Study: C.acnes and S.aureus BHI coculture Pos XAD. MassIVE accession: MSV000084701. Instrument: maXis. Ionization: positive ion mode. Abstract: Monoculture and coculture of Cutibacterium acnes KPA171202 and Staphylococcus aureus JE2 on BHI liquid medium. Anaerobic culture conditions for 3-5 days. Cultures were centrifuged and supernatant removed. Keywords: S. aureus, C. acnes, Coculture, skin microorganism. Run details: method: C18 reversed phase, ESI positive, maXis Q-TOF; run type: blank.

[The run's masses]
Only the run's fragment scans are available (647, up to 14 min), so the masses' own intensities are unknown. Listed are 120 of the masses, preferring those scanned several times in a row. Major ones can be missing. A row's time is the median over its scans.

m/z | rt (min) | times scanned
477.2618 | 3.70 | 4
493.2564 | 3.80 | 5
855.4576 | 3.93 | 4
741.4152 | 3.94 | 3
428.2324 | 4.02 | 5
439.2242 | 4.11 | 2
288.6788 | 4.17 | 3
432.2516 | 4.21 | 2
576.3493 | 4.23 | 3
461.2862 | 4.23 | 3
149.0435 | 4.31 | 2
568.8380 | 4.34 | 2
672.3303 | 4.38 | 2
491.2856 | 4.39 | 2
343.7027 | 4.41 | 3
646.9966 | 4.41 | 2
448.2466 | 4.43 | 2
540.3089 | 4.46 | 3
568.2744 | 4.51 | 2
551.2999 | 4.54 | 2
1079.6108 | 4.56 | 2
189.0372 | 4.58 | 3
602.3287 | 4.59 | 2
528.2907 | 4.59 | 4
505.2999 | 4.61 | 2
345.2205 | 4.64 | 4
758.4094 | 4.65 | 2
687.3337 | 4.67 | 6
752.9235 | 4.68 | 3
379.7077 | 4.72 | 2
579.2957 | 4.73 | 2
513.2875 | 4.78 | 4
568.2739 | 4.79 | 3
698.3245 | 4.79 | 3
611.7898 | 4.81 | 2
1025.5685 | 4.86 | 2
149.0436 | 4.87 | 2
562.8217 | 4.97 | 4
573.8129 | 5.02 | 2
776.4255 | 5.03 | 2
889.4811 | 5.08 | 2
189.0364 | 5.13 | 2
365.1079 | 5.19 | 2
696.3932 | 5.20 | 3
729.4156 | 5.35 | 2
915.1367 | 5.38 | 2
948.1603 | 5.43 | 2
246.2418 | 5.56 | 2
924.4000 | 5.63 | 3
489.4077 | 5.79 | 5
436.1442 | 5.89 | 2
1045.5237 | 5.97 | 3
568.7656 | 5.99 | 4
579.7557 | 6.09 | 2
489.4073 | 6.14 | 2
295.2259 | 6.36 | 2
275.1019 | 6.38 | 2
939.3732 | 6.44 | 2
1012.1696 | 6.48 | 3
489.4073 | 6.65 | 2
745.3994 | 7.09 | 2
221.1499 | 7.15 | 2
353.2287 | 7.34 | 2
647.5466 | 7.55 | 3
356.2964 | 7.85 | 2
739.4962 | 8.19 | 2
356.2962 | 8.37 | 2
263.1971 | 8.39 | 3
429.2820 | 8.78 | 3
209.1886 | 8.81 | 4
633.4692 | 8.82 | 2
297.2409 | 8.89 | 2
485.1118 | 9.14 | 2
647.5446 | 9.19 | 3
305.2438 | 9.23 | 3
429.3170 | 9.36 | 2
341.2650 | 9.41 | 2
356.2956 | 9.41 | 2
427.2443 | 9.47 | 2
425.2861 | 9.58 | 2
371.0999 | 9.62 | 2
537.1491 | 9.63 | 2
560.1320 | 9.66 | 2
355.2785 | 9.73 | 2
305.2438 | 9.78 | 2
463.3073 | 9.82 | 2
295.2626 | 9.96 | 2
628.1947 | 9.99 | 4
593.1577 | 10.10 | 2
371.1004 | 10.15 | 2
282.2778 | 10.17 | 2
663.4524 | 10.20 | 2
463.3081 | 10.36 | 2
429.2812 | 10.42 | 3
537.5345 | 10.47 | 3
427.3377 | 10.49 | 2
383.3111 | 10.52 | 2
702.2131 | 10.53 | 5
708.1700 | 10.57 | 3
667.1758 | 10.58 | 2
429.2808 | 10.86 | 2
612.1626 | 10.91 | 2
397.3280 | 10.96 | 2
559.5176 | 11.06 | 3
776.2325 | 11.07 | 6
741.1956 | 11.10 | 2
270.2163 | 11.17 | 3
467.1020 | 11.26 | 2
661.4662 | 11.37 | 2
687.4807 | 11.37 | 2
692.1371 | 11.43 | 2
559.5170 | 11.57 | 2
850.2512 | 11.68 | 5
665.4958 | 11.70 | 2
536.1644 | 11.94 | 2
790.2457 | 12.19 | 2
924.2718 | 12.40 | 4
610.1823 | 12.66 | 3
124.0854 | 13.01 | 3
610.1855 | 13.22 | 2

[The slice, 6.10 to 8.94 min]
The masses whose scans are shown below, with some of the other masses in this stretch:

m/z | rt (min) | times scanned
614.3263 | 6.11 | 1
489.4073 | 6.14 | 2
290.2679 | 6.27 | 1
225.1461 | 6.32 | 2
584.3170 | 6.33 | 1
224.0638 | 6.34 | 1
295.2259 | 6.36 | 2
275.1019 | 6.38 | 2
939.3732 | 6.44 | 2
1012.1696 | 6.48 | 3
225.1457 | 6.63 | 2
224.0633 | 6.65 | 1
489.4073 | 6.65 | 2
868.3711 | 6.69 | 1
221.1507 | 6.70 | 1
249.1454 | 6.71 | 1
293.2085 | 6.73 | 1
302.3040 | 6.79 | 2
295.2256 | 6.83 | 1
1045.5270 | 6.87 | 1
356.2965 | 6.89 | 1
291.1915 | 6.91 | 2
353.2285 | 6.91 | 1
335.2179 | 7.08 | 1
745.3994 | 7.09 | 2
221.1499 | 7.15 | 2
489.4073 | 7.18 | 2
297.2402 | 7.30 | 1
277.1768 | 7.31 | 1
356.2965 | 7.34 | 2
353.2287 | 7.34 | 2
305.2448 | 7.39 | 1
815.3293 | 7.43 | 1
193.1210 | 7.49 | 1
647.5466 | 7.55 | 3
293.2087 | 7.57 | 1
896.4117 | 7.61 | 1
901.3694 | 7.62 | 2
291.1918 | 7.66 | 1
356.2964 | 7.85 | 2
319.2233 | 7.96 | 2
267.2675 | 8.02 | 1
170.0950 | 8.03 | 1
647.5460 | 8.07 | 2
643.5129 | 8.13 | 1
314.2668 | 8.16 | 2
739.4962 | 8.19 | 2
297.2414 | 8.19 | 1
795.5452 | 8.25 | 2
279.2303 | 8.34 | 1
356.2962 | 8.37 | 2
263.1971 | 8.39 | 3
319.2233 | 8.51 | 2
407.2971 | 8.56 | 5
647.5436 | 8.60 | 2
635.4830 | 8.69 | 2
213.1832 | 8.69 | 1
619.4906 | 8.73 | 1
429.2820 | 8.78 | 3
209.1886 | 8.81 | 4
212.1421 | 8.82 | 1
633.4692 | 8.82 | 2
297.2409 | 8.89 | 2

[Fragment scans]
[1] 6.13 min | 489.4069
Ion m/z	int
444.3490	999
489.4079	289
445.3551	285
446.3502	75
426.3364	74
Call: Losses from the precursor: C2H7N to 444.3490. Tentative formulas, best first: C27H57N2O3S+, score 0.09. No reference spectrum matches.

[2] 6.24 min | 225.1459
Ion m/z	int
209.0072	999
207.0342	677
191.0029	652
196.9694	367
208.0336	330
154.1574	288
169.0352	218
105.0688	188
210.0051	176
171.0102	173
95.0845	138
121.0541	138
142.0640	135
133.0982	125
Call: Fragments with one fitting formula: 105.0688 C8H9+, 95.0845 C7H11+. Formula: undetermined. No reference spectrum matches.

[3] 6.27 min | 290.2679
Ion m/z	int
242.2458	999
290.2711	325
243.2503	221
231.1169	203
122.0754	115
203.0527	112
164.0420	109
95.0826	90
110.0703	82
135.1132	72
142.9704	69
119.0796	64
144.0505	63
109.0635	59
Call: Composition C16H36NO3+; not identified further. Estimated probability 0.94.
Peaks: 109.0635: C7H9O+; 242.2458: C15H32NO+; 290.2711: C16H36NO3+ precursor
Possible structures (probability): 16-hydroxypalmitic acid, O=C(O)CCCCCCCCCCCCCCCO as [M+NH4]+ 0.11; hydroxyhexadecanoate, CCCCCCCCCCCCCCC(O)C(=O)O as [M+NH4]+ 0.04; N,N-bis(2-hydroxyethyl)dodecan-1-amine oxide, CCCCCCCCCCCC[N+]([O-])(CCO)CCO as [M+H]+ 0.04; none of these 0.81

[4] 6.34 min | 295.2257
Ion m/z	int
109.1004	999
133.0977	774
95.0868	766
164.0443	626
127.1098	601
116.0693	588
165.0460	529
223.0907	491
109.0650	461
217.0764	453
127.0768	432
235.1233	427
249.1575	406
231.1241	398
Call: Composition C18H31O3+; not identified further.

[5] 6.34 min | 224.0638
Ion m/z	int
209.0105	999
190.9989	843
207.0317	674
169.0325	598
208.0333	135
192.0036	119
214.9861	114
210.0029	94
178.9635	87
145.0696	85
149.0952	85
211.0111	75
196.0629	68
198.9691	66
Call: Reads as metal adduct ion. Estimated probability 0.54.

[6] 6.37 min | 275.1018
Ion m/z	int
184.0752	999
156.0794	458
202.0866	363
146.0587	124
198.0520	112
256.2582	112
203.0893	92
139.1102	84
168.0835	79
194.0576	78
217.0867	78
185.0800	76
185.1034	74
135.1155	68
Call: Losses from the precursor: C5H7NO3 to 146.0587. Tentative formulas, best first: C14H15N2O4+, score 0.79. Top candidate: [M+H]+ of C14H14N2O4. Under C14H15N2O4+: fragments: 202.0866 C12H12NO2+, 184.0752 C12H10NO+, 156.0794 C11H10N+, 146.0587 C9H8NO+. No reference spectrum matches.

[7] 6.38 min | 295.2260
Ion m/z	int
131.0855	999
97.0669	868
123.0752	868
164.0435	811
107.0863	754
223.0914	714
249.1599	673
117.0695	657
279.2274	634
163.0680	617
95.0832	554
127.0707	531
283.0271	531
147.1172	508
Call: Composition C18H31O3+; not identified further.

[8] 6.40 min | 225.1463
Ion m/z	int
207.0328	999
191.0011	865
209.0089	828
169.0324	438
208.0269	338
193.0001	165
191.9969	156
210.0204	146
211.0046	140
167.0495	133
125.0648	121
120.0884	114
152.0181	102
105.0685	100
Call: Best ion formula, uncertain: C13H21O3+. The call may need more than this one scan.

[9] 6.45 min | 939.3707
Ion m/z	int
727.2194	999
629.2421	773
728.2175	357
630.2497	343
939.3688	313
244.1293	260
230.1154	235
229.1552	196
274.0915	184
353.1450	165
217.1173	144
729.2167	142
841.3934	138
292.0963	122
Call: Losses from the precursor: H3PO4 to 841.3934. Formula: undetermined. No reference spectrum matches.

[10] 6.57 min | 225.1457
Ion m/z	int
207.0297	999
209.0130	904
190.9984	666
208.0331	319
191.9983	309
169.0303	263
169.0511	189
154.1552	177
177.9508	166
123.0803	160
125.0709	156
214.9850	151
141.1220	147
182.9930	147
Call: Formula: undetermined. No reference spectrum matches.

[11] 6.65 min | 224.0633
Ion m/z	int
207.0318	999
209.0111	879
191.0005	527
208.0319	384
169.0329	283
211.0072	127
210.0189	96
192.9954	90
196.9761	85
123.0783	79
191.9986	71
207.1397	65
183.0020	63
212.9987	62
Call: Reads as metal adduct ion. Estimated probability 0.54.

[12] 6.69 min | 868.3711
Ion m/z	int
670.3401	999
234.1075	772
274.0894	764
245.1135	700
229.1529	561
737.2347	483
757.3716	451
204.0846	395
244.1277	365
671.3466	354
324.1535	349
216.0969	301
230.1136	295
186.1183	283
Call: Formula: undetermined. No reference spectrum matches.

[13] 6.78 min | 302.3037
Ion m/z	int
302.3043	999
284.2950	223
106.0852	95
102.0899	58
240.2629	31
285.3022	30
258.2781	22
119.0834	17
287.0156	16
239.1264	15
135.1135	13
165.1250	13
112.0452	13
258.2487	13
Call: Ion C18H40NO2+, likely [M+H]+ of C18H39NO2; structure open. Estimated probability 0.77.
Peaks: 106.0852: C4H12NO2+; 258.2781: C16H36NO+; 284.2950: C18H38NO+; 302.3043: C18H40NO2+ precursor
Possible structures for C18H36O2 [M+NH4]+ (probability): stearic acid, CCCCCCCCCCCCCCCCCC(=O)O 0.14; none of these 0.86

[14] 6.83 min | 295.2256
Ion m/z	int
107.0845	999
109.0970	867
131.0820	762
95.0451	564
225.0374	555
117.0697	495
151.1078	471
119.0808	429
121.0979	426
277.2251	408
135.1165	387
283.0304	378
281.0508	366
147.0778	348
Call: Composition C18H31O3+; not identified further.

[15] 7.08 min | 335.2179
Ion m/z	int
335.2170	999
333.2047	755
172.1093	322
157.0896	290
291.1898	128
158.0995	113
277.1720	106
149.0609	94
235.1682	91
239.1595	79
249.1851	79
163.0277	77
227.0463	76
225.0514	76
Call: Best ion formula, uncertain: C18H32NaO4+. The call may need more than this one scan.

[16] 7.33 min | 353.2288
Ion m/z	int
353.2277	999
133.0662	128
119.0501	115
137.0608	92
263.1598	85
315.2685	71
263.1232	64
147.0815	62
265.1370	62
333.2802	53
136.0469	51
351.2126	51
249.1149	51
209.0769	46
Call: Formula: undetermined. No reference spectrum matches.

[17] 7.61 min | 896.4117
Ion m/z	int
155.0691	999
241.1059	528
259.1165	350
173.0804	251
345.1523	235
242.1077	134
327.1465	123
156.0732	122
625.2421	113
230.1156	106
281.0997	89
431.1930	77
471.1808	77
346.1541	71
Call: Likely CC(O)CC(=O)OC(C)CC(=O)OC(C)CC(=O)OC(C)CC(=O)OC(C)CC(=O)OC(C)CC(=O)OC(C)CC(=O)OC(C)CC(=O)OC(C)CC(=O)OC(C)CC(=O)O (C40H62O21, [M+NH4]+). Estimated probability 0.71. Class: Carboxylic acids and derivatives. This ion alone may not settle the call.
Peaks: 155.0691: C8H11O3+; 173.0804: C8H13O4+; 230.1156: C14H16NO2+; 241.1059: C12H17O5+; 259.1165: C12H19O6+; 281.0997: C14H17O6+; 327.1465: C19H21NO4+•; 345.1523: C16H25O8+

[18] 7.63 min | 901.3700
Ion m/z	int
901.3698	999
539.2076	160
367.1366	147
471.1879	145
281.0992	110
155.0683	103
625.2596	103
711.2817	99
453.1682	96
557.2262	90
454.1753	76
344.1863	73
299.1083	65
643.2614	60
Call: Appears at about the same time as scan 17, and the two masses fit one molecule, C40H62O21, as [M+NH4]+ there and [M+Na]+ here. Likely CC(O)CC(=O)OC(C)CC(=O)OC(C)CC(=O)OC(C)CC(=O)OC(C)CC(=O)OC(C)CC(=O)OC(C)CC(=O)OC(C)CC(=O)OC(C)CC(=O)OC(C)CC(=O)O (C40H62O21, [M+Na]+). Estimated probability 0.71. Class: Carboxylic acids and derivatives. A better scan would help confirm this.
Peaks: 155.0683: C6H12NaO3+; 281.0992: C12H18NaO6+; 299.1083: C12H20NaO7+; 557.2262: C19H41O18+; 901.3698: C40H62NaO21+ precursor
Possible structures for C40H62O21 [M+Na]+ (probability): CC(O)CC(=O)OC(C)CC(=O)OC(C)CC(=O)OC(C)CC(=O)OC(C)CC(=O)OC(C)CC(=O)OC(C)CC(=O)OC(C)CC(=O)OC(C)CC(=O)OC(C)CC(=O)O 0.71; none of these 0.29

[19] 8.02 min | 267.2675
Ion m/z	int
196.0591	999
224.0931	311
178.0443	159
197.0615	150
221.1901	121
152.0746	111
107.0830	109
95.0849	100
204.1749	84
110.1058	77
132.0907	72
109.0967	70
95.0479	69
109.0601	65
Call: Best ion formula, uncertain: C18H35O+. The call may need more than this one scan. Some main peaks are unassigned, so the spectrum may be mixed.

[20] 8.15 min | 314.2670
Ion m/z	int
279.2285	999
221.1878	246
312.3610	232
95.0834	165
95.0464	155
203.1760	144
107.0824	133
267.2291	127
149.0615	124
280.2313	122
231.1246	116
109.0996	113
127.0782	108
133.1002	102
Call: Losses from the precursor: H2O + NH3 to 279.2285. Formula: undetermined. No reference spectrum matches.

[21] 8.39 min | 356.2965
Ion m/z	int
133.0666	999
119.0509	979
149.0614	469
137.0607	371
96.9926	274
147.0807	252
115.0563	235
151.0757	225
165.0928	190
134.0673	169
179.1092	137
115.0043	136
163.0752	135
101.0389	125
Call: Fragments with one fitting formula: 151.0757 C9H11O2+, 101.0389 C8H5+. Formula: undetermined. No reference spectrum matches.

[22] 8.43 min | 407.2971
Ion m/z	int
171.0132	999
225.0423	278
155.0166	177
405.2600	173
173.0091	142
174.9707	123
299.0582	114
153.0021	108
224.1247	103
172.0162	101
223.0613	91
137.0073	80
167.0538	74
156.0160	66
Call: Reads as siloxane background ion. A better scan would help confirm this. Estimated probability 0.93.

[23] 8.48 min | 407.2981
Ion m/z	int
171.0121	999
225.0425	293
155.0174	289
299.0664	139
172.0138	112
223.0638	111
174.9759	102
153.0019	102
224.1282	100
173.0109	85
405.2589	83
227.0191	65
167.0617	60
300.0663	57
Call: Reads as siloxane background ion. A better scan would help confirm this. Estimated probability 0.93.

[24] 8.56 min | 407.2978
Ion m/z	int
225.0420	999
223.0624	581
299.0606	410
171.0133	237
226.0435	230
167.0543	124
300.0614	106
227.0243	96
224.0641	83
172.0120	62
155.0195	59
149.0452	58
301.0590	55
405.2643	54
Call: Reads as siloxane background ion. Estimated probability 0.95.

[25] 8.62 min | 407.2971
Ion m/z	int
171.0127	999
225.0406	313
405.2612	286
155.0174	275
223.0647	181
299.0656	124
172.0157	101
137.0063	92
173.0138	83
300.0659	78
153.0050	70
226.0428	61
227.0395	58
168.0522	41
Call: Reads as siloxane background ion. A better scan would help confirm this. Estimated probability 0.93.

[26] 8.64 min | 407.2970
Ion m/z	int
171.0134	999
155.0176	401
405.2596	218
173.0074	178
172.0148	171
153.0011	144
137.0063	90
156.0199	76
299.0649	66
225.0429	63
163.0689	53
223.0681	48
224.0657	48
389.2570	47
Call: Reads as siloxane background ion. A better scan would help confirm this. Estimated probability 0.93.

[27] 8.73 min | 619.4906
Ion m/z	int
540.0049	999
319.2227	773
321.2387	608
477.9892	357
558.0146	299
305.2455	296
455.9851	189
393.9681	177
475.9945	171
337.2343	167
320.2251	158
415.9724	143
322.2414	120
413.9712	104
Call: Composition C36H68NaO6+; not identified further. Some main peaks are unassigned, so the spectrum may be mixed.

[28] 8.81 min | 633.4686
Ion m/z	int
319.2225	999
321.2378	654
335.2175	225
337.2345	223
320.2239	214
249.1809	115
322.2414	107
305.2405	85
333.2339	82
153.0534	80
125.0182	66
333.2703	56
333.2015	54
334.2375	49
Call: Ion C36H66NaO7+, likely [M+Na]+ of C36H66O7; structure open. Estimated probability 0.71.
Peaks: 153.0534: C8H9O3+; 249.1809: C14H26NaO2+; 319.2225: C18H32NaO3+; 321.2378: C18H34NaO3+; 333.2015: C18H30NaO4+; 335.2175: C18H32NaO4+

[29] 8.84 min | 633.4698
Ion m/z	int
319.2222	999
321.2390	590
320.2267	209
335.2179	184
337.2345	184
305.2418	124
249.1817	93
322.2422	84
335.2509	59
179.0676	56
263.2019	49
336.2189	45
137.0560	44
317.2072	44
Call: Ion C36H66NaO7+, likely [M+Na]+ of C36H66O7; structure open. Estimated probability 0.72.
Peaks: 137.0560: C6H10NaO2+; 179.0676: C8H12NaO3+; 249.1817: C14H26NaO2+; 317.2072: C18H30NaO3+; 319.2222: C18H32NaO3+; 321.2390: C18H34NaO3+; 335.2179: C18H32NaO4+

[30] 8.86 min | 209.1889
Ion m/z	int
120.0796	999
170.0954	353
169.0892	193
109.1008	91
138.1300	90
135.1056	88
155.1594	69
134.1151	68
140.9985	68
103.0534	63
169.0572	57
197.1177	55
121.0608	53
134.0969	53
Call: Fragments with one fitting formula: 109.1008 C8H13+. Formula: undetermined. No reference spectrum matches.

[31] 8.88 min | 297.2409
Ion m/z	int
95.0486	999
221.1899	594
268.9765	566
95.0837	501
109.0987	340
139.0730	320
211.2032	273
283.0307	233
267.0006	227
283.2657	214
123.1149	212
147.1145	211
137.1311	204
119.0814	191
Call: Best ion formula, uncertain: C18H33O3+. Some main peaks are unassigned, so the spectrum may be mixed.

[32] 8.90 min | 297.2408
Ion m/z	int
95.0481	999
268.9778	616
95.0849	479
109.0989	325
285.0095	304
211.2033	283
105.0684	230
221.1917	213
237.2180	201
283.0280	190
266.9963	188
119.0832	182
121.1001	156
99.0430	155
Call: Composition C18H33O3+; not identified further. Some main peaks are unassigned, so the spectrum may be mixed.

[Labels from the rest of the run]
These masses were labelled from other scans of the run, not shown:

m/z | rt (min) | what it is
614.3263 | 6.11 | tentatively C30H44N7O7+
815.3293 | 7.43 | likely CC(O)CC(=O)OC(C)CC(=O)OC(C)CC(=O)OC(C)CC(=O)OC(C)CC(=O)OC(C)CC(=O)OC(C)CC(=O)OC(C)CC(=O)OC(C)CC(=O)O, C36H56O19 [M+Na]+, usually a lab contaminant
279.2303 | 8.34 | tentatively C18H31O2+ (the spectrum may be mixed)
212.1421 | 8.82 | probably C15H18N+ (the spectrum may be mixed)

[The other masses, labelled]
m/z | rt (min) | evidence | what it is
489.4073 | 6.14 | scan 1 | unassigned
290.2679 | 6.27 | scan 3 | C16H36NO3+
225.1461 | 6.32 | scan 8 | tentatively C13H21O3+
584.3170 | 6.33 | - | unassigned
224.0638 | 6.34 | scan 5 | probably a metal adduct ion
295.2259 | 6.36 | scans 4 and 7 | probably C18H31O3+
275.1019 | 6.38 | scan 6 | unassigned
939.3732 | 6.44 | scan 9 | unassigned
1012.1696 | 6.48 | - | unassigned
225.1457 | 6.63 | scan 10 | unassigned
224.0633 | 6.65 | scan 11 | probably a metal adduct ion
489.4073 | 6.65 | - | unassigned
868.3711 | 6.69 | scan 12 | unassigned
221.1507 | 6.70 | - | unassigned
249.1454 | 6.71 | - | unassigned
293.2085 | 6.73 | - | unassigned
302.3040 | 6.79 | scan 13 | probably C18H39NO2 [M+H]+
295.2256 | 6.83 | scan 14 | probably C18H31O3+
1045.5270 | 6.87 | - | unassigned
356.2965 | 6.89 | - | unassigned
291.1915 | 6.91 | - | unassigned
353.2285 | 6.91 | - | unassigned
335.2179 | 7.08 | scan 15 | tentatively C18H32NaO4+
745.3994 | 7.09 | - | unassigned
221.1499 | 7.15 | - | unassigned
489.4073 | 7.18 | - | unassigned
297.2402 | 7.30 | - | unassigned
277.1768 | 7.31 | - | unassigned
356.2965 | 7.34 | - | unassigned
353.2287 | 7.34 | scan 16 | unassigned
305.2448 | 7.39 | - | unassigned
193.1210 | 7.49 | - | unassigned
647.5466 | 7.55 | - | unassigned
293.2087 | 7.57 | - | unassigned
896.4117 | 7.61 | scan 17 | likely CC(O)CC(=O)OC(C)CC(=O)OC(C)CC(=O)OC(C)CC(=O)OC(C)CC(=O)OC(C)CC(=O)OC(C)CC(=O)OC(C)CC(=O)OC(C)CC(=O)OC(C)CC(=O)O, C40H62O21 [M+NH4]+
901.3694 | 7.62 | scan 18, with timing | probably [M+Na]+ of the molecule that gives 896.4117 (C40H62O21)
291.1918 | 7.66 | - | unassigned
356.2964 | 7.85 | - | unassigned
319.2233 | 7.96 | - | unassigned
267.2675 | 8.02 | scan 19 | tentatively C18H35O+ (the spectrum may be mixed)
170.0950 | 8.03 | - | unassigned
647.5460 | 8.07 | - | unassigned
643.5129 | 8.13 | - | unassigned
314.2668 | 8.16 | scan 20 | unassigned
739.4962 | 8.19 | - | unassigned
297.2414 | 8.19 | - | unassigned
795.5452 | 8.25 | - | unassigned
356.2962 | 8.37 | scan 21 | unassigned
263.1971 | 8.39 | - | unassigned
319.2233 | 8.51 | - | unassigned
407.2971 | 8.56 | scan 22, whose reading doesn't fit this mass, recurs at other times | unassigned (perhaps background, or a peak's tail)
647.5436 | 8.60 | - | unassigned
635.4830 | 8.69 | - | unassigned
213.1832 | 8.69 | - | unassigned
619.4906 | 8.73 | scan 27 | probably C36H68NaO6+ (the spectrum may be mixed)
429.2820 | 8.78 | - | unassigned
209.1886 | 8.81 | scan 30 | unassigned
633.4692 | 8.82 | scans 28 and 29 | probably C36H66O7 [M+Na]+
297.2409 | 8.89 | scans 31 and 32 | tentatively C18H33O3+ (the spectrum may be mixed)

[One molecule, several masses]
- At 7.61 min, 2 masses probably come from one molecule, likely CC(O)CC(=O)OC(C)CC(=O)OC(C)CC(=O)OC(C)CC(=O)OC(C)CC(=O)OC(C)CC(=O)OC(C)CC(=O)OC(C)CC(=O)OC(C)CC(=O)OC(C)CC(=O)O (C40H62O21): 896.4117 [M+NH4]+ and 901.3694 [M+Na]+.